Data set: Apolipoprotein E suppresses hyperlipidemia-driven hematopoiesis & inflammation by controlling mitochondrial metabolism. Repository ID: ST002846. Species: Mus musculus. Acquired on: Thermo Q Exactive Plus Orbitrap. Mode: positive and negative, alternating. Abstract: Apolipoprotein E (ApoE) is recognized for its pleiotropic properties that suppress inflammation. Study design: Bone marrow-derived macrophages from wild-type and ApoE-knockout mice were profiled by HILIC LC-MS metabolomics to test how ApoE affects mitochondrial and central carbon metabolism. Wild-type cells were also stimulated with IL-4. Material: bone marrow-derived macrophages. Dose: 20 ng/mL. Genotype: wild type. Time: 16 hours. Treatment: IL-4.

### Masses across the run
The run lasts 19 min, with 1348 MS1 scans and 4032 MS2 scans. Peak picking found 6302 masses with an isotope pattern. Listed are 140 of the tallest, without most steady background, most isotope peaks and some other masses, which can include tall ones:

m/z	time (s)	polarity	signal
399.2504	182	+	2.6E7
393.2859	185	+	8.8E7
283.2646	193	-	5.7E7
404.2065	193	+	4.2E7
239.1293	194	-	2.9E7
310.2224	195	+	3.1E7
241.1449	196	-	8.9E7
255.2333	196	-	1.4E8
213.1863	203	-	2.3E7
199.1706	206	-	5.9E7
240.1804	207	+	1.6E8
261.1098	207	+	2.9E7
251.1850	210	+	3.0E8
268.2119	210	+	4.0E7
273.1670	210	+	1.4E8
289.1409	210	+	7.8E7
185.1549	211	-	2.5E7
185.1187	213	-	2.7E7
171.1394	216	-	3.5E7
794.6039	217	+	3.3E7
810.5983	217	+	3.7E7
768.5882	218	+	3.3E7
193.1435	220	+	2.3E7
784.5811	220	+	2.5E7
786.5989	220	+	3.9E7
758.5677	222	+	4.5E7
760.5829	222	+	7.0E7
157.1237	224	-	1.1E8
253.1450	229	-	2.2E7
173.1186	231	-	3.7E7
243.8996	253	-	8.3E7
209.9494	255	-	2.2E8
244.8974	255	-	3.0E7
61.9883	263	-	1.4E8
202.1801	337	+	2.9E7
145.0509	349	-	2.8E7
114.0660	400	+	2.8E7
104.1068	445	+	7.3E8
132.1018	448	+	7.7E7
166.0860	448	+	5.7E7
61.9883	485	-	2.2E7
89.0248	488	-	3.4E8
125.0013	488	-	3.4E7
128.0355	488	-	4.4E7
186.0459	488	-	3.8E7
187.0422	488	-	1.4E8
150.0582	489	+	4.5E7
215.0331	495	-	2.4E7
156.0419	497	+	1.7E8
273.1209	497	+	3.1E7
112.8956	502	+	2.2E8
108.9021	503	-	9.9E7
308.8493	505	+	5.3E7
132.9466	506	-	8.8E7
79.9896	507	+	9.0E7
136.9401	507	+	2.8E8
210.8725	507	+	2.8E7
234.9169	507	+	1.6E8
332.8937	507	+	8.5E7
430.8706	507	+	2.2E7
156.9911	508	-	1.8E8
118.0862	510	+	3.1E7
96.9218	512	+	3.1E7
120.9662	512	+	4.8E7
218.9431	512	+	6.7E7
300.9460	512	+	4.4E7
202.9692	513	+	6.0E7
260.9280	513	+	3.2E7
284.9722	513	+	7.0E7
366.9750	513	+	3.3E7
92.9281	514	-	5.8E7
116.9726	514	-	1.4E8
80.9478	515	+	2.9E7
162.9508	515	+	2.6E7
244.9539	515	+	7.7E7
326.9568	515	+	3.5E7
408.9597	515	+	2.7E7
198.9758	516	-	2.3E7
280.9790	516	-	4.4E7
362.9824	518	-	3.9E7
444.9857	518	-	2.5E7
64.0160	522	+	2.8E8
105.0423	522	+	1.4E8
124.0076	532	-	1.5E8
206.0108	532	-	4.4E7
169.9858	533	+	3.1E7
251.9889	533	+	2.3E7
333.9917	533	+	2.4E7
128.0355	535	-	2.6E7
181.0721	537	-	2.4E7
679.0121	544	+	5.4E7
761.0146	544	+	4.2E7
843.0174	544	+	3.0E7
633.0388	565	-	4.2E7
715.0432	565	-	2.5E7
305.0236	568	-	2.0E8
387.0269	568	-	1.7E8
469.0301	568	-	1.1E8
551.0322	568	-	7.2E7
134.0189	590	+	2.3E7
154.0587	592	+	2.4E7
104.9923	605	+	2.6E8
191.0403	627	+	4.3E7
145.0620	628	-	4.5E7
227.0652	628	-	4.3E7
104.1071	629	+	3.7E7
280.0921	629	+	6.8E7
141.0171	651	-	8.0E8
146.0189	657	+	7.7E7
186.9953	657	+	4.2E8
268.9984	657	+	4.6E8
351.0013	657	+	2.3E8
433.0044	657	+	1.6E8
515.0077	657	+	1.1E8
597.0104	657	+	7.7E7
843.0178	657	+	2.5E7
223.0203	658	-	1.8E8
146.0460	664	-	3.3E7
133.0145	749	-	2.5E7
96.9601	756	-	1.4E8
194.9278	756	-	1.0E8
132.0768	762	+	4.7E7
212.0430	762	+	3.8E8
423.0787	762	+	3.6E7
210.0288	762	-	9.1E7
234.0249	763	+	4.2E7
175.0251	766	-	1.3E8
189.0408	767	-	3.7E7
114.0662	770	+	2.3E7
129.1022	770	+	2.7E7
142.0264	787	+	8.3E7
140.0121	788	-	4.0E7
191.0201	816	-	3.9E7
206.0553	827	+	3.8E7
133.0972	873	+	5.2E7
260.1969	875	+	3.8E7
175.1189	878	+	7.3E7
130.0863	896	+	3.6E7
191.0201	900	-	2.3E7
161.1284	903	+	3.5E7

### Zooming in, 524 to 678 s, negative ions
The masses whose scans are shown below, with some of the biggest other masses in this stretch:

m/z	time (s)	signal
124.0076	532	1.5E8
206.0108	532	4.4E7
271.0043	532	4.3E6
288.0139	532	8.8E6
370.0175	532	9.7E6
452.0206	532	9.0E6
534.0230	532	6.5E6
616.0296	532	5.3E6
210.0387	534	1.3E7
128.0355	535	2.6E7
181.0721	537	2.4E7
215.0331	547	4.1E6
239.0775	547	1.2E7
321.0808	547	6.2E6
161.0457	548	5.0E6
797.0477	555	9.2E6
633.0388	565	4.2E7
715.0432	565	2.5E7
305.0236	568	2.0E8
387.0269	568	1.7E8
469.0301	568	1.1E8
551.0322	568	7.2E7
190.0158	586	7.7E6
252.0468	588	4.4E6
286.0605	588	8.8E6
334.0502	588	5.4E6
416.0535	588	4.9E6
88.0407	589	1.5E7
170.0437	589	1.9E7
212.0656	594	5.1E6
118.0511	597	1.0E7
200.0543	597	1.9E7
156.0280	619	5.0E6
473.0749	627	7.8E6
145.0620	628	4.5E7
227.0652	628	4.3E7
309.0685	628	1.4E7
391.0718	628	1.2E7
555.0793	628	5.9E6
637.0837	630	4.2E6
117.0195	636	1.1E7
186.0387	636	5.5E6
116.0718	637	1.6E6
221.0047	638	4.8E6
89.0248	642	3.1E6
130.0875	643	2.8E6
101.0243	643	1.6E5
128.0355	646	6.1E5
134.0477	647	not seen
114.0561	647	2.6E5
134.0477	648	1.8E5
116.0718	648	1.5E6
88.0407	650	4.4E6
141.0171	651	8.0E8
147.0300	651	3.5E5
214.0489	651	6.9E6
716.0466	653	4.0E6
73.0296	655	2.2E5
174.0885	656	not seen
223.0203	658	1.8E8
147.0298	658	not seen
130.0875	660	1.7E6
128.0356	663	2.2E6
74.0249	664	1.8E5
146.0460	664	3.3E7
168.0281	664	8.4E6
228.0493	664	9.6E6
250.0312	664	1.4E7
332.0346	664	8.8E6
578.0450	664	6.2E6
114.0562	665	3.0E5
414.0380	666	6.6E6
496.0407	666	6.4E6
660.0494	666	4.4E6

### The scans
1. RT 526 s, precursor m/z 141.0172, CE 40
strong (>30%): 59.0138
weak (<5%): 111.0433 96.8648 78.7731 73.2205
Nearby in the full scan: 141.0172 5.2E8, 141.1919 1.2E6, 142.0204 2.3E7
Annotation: Tentative composition C4H6NaO4-. Another ion of the same compound would help confirm this.
Assigned peaks: 59.0138: C2H3O2- (C2H3NaO2 lost)

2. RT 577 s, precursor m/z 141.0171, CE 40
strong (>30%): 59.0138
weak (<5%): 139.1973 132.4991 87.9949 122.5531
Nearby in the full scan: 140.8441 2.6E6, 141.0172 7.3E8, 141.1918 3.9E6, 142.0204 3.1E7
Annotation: Tentative composition C4H6NaO4-. Another ion of the same compound would help confirm this.
Assigned peaks: 59.0138: C2H3O2- (C2H3NaO2 lost)

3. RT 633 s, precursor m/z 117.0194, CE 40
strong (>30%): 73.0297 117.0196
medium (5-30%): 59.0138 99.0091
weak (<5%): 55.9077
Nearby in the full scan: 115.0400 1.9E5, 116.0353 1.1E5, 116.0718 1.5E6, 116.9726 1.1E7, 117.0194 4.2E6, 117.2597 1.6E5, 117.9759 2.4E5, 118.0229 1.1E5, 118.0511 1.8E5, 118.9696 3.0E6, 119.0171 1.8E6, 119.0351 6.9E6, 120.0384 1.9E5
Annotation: C4H5O4-; most likely C4H6O4 as [M-H]-. No structure assigned.
Assigned peaks: 59.0138: C2H3O2- (C2H2O2 lost) | 73.0297: C3H5O2- (CO2 lost) | 99.0091: C4H3O3- (H2O lost) | 117.0196: precursor
Candidates for C4H6O4 [M-H]-, with the chance of each: Succinic acid, O=C(O)CCC(=O)O (39%) | something else (61%)

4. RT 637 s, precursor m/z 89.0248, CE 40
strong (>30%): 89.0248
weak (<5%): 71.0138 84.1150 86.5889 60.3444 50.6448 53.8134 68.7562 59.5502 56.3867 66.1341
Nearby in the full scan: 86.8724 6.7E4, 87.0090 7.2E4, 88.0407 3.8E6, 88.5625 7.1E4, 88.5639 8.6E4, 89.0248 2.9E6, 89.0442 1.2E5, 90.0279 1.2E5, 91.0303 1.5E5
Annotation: Composition C3H5O3-; not identified further. This scan alone may not settle the call.

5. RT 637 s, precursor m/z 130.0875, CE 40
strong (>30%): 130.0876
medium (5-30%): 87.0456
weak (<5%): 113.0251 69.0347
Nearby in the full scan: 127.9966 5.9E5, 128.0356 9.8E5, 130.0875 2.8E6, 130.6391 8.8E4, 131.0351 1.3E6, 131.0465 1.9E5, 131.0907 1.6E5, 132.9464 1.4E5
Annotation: C6H12NO2-; most likely C6H13NO2 as [M-H]-. No structure assigned.
Assigned peaks: 69.0347: C4H5O- (C2H7NO lost) | 87.0456: C4H7O2- (C2H5N lost) | 130.0876: precursor

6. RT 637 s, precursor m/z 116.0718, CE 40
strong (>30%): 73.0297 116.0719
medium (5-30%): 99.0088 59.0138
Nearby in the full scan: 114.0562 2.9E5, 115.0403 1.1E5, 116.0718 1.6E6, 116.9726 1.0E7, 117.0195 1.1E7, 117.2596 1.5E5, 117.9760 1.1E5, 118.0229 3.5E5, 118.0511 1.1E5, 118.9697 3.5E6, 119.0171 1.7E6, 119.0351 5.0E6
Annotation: Tentative composition C5H10NO2-.
Assigned peaks: 59.0138: C2H3O2- (C3H7N lost) | 73.0297: C3H5O2- (C2H5N lost) | 116.0719: precursor

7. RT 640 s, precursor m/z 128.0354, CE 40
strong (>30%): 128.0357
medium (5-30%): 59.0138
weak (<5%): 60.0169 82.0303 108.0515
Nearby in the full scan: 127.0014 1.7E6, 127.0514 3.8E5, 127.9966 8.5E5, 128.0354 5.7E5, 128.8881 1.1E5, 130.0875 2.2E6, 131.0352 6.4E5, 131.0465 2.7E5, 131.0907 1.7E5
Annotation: Composition C5H6NO3-; not identified further.
Assigned peaks: 59.0138: C2H3O2- (C3H3NO lost) | 82.0303: C4H4NO- (CH2O2 lost) | 128.0357: precursor

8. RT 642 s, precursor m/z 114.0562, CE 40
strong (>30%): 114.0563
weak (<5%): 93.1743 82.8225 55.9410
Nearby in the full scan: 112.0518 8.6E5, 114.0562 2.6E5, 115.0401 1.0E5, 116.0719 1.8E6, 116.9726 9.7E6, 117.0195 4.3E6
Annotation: Composition C5H8NO2-; not identified further. This scan alone may not settle the call.

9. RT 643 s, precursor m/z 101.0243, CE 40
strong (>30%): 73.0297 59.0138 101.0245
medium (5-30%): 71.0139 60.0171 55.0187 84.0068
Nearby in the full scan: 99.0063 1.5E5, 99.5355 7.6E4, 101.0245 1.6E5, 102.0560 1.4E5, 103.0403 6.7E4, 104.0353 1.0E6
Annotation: Composition C4H5O3-; not identified further.
Assigned peaks: 55.0187: C3H3O- (CH2O2 lost) | 59.0138: C2H3O2- (C2H2O lost) | 71.0139: C3H3O2- (CH2O lost) | 73.0297: C3H5O2- (CO lost) | 101.0245: precursor

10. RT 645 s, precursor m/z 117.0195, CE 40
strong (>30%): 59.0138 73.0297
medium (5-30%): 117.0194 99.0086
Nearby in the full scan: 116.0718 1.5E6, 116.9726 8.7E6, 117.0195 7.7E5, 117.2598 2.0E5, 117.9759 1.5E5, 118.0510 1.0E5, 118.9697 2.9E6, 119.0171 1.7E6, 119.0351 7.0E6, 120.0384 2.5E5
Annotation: C4H5O4-; most likely C4H6O4 as [M-H]-. No structure assigned.
Assigned peaks: 59.0138: C2H3O2- (C2H2O2 lost) | 73.0297: C3H5O2- (CO2 lost) | 99.0086: C4H3O3- (H2O lost) | 117.0194: precursor
Candidates, with the chance of each: 2,5-dioxabicyclo[2.1.0]pentane, C1OC2OC12 as [M+HCOO]- (19%) | Succinic acid, O=C(O)CCC(=O)O as [M-H]- (9%) | 4,4-dihydroxybut-3-enoic acid, O=C(O)CC=C(O)O as [M-H]- (in silico) (3%) | something else (69%)

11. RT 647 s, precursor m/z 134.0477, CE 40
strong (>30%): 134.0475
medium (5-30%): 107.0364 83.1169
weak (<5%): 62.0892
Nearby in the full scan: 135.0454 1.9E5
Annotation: Composition C5H4N5-; not identified further.
Assigned peaks: 107.0364: C4H3N4- (HCN lost) | 134.0475: precursor

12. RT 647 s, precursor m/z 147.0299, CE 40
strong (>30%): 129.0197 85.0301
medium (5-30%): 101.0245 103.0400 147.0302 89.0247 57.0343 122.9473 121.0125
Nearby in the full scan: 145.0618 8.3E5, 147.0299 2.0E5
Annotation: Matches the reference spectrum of 2-Hydroxyglutaric acid. Formula C5H8O5, ion [M-H]-, structure O=C(O)CCC(O)C(=O)O. Ambiguous: 3-Hydroxyglutaric acid (O=C(O)CC(O)CC(=O)O) fits too. (Organic acids and derivatives > Hydroxy acids and derivatives).
Assigned peaks: 57.0343: C3H5O- (C2H2O4 lost) | 85.0301: C4H5O2- (CH2O3 lost) | 101.0245: C4H5O3- (CH2O2 lost) | 103.0400: C4H7O3- (CO2 lost) | 129.0197: C5H5O4- (H2O lost) | 147.0302: precursor

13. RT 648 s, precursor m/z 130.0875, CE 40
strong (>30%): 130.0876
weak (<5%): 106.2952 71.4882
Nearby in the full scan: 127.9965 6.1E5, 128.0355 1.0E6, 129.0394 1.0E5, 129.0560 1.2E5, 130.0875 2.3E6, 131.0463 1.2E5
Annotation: Composition C6H12NO2-; not identified further. This scan alone may not settle the call.

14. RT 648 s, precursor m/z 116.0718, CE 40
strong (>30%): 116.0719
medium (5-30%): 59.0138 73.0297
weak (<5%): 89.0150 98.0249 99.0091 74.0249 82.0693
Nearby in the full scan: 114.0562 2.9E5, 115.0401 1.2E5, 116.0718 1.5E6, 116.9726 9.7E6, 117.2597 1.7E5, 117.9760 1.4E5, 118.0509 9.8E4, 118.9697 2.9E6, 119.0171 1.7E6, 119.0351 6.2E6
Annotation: Composition C5H10NO2-; not identified further. Likely class: Carboxylic acids and derivatives.
Assigned peaks: 59.0138: C2H3O2- (C3H7N lost) | 73.0297: C3H5O2- (C2H5N lost) | 116.0719: precursor

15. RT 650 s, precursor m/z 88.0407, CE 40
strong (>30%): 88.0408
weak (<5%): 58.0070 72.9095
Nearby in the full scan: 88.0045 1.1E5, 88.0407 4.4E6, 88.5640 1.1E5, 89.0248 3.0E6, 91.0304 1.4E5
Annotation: C3H6NO2-; most likely C3H7NO2 as [M-H]-. No structure assigned. This scan alone may not settle the call.
Candidates for C3H7NO2 [M-H]-, with the chance of each: beta-Alanine, NCCC(=O)O (37%) | Alanine, CC(N)C(=O)O (5%) | something else (58%)

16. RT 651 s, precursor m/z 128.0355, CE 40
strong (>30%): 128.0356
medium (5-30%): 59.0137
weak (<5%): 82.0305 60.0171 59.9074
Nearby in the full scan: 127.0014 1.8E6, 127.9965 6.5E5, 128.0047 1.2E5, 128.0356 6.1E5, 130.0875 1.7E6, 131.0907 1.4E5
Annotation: Composition C5H6NO3-; not identified further.
Assigned peaks: 59.0137: C2H3O2- (C3H3NO lost) | 82.0305: C4H4NO- (CH2O2 lost) | 128.0356: precursor

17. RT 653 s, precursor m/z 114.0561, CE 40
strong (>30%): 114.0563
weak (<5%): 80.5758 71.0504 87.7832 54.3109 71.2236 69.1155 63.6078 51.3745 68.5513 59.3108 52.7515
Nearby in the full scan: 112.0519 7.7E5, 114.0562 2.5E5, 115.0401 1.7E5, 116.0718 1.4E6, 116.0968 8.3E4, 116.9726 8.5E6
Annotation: Composition C5H8NO2-; not identified further. This scan alone may not settle the call.

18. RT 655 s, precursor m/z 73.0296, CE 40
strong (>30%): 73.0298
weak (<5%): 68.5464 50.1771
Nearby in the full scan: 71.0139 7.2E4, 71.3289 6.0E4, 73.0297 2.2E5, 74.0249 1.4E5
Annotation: Tentative composition C3H5O2-. This scan alone may not settle the call.

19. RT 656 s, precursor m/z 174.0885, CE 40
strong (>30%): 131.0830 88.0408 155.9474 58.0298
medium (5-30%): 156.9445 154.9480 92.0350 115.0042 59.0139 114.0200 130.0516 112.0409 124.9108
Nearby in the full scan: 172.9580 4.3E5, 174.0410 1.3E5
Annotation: [M-H]- of C6H13N3O3; best candidate, uncertain: Citrulline, NC(=O)NCCCC(N)C(=O)O. Likely class: Carboxylic acids and derivatives.
Assigned peaks: 58.0298: C2H4NO- | 59.0139: C2H3O2- | 88.0408: C3H6NO2- (C3H6N2O lost) | 92.0350: C2H6NO3- (C4H6N2 lost) | 112.0409: C5H6NO2- (CH6N2O lost) | 114.0200: C4H4NO3- (C2H8N2 lost) | 130.0516: C5H8NO3- (CH4N2 lost) | 131.0830: C5H11N2O2- (HNCO lost)
Candidates for C6H13N3O3 [M-H]-, with the chance of each: Citrulline, NC(=O)NCCCC(N)C(=O)O (67%) | something else (33%)

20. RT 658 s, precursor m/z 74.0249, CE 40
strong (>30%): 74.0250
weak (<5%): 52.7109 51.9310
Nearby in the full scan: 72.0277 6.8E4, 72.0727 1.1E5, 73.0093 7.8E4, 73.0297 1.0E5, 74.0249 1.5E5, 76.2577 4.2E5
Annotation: Tentative composition C2H4NO2-. Possibly formed in the source.

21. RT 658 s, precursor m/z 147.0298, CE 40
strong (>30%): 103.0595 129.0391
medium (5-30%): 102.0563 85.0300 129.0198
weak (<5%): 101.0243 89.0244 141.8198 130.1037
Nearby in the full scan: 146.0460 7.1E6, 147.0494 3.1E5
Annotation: Composition C5H7O5-; not identified further. Some main peaks are unassigned, so the spectrum may be mixed.

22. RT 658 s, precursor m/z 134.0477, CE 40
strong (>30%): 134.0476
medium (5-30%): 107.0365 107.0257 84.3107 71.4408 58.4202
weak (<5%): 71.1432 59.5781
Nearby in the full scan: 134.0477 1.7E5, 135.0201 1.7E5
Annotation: Composition C5H4N5-; not identified further.

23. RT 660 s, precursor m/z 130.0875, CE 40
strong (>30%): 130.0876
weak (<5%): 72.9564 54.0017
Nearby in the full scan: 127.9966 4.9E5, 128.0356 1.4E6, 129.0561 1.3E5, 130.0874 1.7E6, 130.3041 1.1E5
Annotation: Composition C6H12NO2-; not identified further. This scan alone may not settle the call.

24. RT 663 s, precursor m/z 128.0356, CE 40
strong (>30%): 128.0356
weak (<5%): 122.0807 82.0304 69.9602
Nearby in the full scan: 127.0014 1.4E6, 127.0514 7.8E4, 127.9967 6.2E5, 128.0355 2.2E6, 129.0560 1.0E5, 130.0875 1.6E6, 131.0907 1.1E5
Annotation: Composition C5H6NO3-; not identified further.

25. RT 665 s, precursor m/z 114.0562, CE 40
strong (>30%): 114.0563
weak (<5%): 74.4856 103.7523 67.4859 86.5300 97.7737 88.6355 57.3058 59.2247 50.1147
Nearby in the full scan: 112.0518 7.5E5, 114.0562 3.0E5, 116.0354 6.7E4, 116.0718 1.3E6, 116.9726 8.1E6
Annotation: Composition C5H8NO2-; not identified further. This scan alone may not settle the call.

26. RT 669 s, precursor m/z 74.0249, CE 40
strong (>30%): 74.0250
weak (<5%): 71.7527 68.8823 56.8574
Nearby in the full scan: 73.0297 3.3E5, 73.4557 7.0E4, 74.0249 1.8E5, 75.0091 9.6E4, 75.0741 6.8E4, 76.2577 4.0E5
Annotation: Composition C2H4NO2-; not identified further. Possibly formed in the source.

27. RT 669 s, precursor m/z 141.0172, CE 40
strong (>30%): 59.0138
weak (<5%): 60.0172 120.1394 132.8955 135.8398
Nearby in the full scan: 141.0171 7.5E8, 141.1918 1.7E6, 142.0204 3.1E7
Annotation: Tentative composition C4H6NaO4-. Another ion of the same compound would help confirm this.
Assigned peaks: 59.0138: C2H3O2- (C2H3NaO2 lost)

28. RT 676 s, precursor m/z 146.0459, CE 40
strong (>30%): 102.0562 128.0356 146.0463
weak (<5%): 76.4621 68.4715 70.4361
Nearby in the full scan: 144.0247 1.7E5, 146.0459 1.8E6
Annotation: C5H9NO4, seen as [M-H]-; assigned to glutamic acid, NC(CCC(=O)O)C(=O)O. Likely class: Carboxylic acids and derivatives.
Assigned peaks: 102.0562: C4H8NO2- (CO2 lost) | 128.0356: C5H6NO3- (H2O lost) | 146.0463: precursor
Candidates for C5H9NO4 [M-H]-, with the chance of each: glutamic acid, NC(CCC(=O)O)C(=O)O (96%) | something else (4%)

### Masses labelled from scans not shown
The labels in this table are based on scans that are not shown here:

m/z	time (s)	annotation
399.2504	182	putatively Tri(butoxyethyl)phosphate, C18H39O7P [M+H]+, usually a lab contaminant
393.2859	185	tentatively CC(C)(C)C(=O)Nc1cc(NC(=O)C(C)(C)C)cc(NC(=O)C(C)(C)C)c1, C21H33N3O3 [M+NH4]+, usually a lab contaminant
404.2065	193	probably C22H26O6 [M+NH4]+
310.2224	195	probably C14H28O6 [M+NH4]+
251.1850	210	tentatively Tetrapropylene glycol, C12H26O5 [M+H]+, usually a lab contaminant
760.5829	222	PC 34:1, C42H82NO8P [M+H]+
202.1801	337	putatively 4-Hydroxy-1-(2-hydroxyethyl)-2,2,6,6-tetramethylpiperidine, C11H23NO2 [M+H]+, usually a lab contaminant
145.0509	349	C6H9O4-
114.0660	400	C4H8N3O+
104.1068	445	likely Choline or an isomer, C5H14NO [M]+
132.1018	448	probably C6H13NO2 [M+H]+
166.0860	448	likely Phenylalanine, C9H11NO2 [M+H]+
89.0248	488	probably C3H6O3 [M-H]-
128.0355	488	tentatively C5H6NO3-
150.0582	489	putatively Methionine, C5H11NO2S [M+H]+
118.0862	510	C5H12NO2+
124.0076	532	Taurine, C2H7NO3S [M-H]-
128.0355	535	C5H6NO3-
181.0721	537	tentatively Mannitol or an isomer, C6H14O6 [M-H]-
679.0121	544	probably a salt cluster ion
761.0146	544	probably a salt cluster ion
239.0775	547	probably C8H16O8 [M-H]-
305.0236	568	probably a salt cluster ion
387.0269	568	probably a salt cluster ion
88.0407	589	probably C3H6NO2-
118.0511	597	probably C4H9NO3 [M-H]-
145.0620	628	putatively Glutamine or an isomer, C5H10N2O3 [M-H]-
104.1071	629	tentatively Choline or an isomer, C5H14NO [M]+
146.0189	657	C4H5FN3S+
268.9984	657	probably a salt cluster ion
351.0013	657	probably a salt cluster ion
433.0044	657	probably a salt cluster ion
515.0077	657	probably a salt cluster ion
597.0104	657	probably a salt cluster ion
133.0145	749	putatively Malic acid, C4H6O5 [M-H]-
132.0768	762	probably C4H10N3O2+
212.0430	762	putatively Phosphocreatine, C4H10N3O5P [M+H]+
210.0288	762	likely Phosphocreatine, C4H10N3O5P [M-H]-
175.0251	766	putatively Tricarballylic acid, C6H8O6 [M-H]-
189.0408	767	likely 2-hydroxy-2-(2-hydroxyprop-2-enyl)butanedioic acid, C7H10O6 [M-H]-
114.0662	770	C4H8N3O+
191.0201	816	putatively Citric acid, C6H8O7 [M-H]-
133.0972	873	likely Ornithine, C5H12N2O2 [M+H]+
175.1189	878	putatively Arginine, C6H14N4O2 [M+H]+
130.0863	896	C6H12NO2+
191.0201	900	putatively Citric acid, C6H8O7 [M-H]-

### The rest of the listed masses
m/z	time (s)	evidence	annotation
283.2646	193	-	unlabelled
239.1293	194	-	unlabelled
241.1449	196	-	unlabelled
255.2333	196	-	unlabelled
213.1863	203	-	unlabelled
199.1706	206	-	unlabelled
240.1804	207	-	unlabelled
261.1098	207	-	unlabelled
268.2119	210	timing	probably [M+NH4]+ of the molecule that gives 251.1850 (tentatively Tetrapropylene glycol), usually a lab contaminant
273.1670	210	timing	probably [M+Na]+ of the molecule that gives 251.1850 (tentatively Tetrapropylene glycol), usually a lab contaminant
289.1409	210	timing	probably [M+K]+ of the molecule that gives 251.1850 (tentatively Tetrapropylene glycol), usually a lab contaminant
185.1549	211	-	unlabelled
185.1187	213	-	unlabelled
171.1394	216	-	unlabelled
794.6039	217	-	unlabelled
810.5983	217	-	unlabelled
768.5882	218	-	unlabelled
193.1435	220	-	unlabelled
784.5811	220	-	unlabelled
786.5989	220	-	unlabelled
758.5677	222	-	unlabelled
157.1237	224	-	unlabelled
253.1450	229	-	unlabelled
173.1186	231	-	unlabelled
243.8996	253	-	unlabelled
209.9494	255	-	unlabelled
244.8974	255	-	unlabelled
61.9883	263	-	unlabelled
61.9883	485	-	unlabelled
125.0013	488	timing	probably [M+Cl]- of the molecule that gives 89.0248 (C3H6O3)
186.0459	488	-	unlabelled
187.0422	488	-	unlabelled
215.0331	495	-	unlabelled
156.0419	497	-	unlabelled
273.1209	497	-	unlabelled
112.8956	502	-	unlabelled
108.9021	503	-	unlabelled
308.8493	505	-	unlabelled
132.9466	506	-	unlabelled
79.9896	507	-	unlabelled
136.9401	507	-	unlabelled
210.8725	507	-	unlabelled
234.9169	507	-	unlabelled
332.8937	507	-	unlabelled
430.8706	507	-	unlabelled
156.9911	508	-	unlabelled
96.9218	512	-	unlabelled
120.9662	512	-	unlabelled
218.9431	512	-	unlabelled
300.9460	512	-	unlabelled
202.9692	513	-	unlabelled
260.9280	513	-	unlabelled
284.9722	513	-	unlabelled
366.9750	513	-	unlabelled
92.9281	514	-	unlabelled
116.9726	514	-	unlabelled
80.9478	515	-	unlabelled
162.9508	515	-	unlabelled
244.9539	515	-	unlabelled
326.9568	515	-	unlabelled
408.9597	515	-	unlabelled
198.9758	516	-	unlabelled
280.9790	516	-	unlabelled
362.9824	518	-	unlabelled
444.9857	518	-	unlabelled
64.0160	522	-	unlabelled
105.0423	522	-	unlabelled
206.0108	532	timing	probably [M-H+CH3COONa]- of the molecule that gives 124.0076 (Taurine)
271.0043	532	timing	probably [2M+Na-2H]- of the molecule that gives 124.0076 (Taurine)
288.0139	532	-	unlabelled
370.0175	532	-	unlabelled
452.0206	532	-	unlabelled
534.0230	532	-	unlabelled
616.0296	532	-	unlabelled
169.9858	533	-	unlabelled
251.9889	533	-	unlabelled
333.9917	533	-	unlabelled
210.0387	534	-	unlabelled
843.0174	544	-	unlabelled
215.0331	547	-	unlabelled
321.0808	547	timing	probably [M-H+CH3COONa]- of the molecule that gives 239.0775 (C8H16O8)
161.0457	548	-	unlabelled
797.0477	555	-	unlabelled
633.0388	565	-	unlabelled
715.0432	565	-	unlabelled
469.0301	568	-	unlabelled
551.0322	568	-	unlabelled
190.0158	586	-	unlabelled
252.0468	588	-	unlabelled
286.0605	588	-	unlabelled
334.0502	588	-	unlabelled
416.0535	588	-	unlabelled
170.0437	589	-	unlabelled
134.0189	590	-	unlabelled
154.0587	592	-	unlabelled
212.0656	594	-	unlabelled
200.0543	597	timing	probably [M-H+CH3COONa]- of the molecule that gives 118.0511 (C4H9NO3)
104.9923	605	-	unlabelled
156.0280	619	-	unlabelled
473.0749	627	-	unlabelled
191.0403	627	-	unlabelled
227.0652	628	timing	probably [M-H+CH3COONa]- of the molecule that gives 145.0620 (putatively Glutamine or an isomer)
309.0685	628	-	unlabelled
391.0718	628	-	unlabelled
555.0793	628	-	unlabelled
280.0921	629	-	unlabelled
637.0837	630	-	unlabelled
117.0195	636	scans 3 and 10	probably C4H6O4 [M-H]-
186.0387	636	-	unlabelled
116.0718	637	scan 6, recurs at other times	tentatively C5H10NO2- (perhaps background, or a peak's tail)
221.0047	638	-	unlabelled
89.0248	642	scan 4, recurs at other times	probably C3H5O3- (perhaps background, or a peak's tail)
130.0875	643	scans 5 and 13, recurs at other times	probably C6H13NO2 [M-H]- (perhaps background, or a peak's tail)
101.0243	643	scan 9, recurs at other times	C4H5O3- (perhaps background, or a peak's tail)
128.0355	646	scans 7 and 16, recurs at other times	C5H6NO3- (perhaps background, or a peak's tail)
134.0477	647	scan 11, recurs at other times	C5H4N5- (not in the survey scan, so doubtful) (perhaps background, or a peak's tail)
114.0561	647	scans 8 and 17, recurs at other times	probably C5H8NO2- (perhaps background, or a peak's tail)
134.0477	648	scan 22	probably C5H4N5-
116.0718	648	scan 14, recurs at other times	C5H10NO2- (perhaps background, or a peak's tail)
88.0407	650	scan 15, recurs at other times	probably C3H7NO2 [M-H]- (perhaps background, or a peak's tail)
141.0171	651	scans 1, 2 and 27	tentatively C4H6NaO4-
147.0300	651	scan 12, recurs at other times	putatively 2-Hydroxyglutaric acid or an isomer, C5H8O5 [M-H]- (perhaps background, or a peak's tail)
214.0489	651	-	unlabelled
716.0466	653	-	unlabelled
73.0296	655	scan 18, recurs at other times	tentatively C3H5O2- (perhaps background, or a peak's tail)
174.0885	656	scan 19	tentatively Citrulline, C6H13N3O3 [M-H]- (not in the survey scan, so doubtful)
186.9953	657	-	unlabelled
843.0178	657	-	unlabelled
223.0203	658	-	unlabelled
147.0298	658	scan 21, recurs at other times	probably C5H7O5- (the spectrum may be mixed) (not in the survey scan, so doubtful) (perhaps background, or a peak's tail)
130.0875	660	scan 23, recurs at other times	probably C6H12NO2- (perhaps background, or a peak's tail)
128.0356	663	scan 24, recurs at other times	probably C5H6NO3- (perhaps background, or a peak's tail)
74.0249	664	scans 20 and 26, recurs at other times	tentatively C2H4NO2- (perhaps background, or a peak's tail)
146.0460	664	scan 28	glutamic acid, C5H9NO4 [M-H]-
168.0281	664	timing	probably [M+Na-2H]- of the molecule that gives 146.0460 (glutamic acid)
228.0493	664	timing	probably [M-H+CH3COONa]- of the molecule that gives 146.0460 (glutamic acid)
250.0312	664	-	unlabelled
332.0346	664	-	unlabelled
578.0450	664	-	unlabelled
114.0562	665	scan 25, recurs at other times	probably C5H8NO2- (perhaps background, or a peak's tail)
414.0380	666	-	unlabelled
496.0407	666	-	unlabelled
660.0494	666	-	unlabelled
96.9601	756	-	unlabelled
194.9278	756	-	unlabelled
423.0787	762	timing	probably [2M+H]+ of the molecule that gives 212.0430 (putatively Phosphocreatine)
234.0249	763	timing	probably [M+Na]+ of the molecule that gives 212.0430 (putatively Phosphocreatine)
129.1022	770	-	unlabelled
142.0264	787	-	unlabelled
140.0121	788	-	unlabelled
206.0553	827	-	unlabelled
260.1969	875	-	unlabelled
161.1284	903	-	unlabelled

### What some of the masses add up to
- At 210 s, 4 masses probably come from one molecule, tentatively Tetrapropylene glycol (C12H26O5), usually a lab contaminant: 251.1850 [M+H]+, 273.1670 [M+Na]+, 268.2119 [M+NH4]+ and 289.1409 [M+K]+.
- At 488 s, 2 masses probably come from one molecule, C3H6O3: 89.0248 [M-H]- and 125.0013 [M+Cl]-.
- At 532 s, 3 masses probably come from one molecule, Taurine (C2H7NO3S): 124.0076 [M-H]-, 206.0108 [M-H+CH3COONa]- and 271.0043 [2M+Na-2H]-.
- At 547 s, 2 masses probably come from one molecule, C8H16O8: 239.0775 [M-H]- and 321.0808 [M-H+CH3COONa]-.
- At 597 s, 2 masses probably come from one molecule, C4H9NO3: 118.0511 [M-H]- and 200.0543 [M-H+CH3COONa]-.
- At 628 s, 2 masses probably come from one molecule, putatively Glutamine or an isomer (C5H10N2O3): 145.0620 [M-H]- and 227.0652 [M-H+CH3COONa]-.
- At 664 s, 3 masses probably come from one molecule, glutamic acid (C5H9NO4): 146.0460 [M-H]-, 168.0281 [M+Na-2H]- and 228.0493 [M-H+CH3COONa]-.
- At 762 s, 3 masses probably come from one molecule, putatively Phosphocreatine (C4H10N3O5P): 212.0430 [M+H]+, 234.0249 [M+Na]+ and 423.0787 [2M+H]+.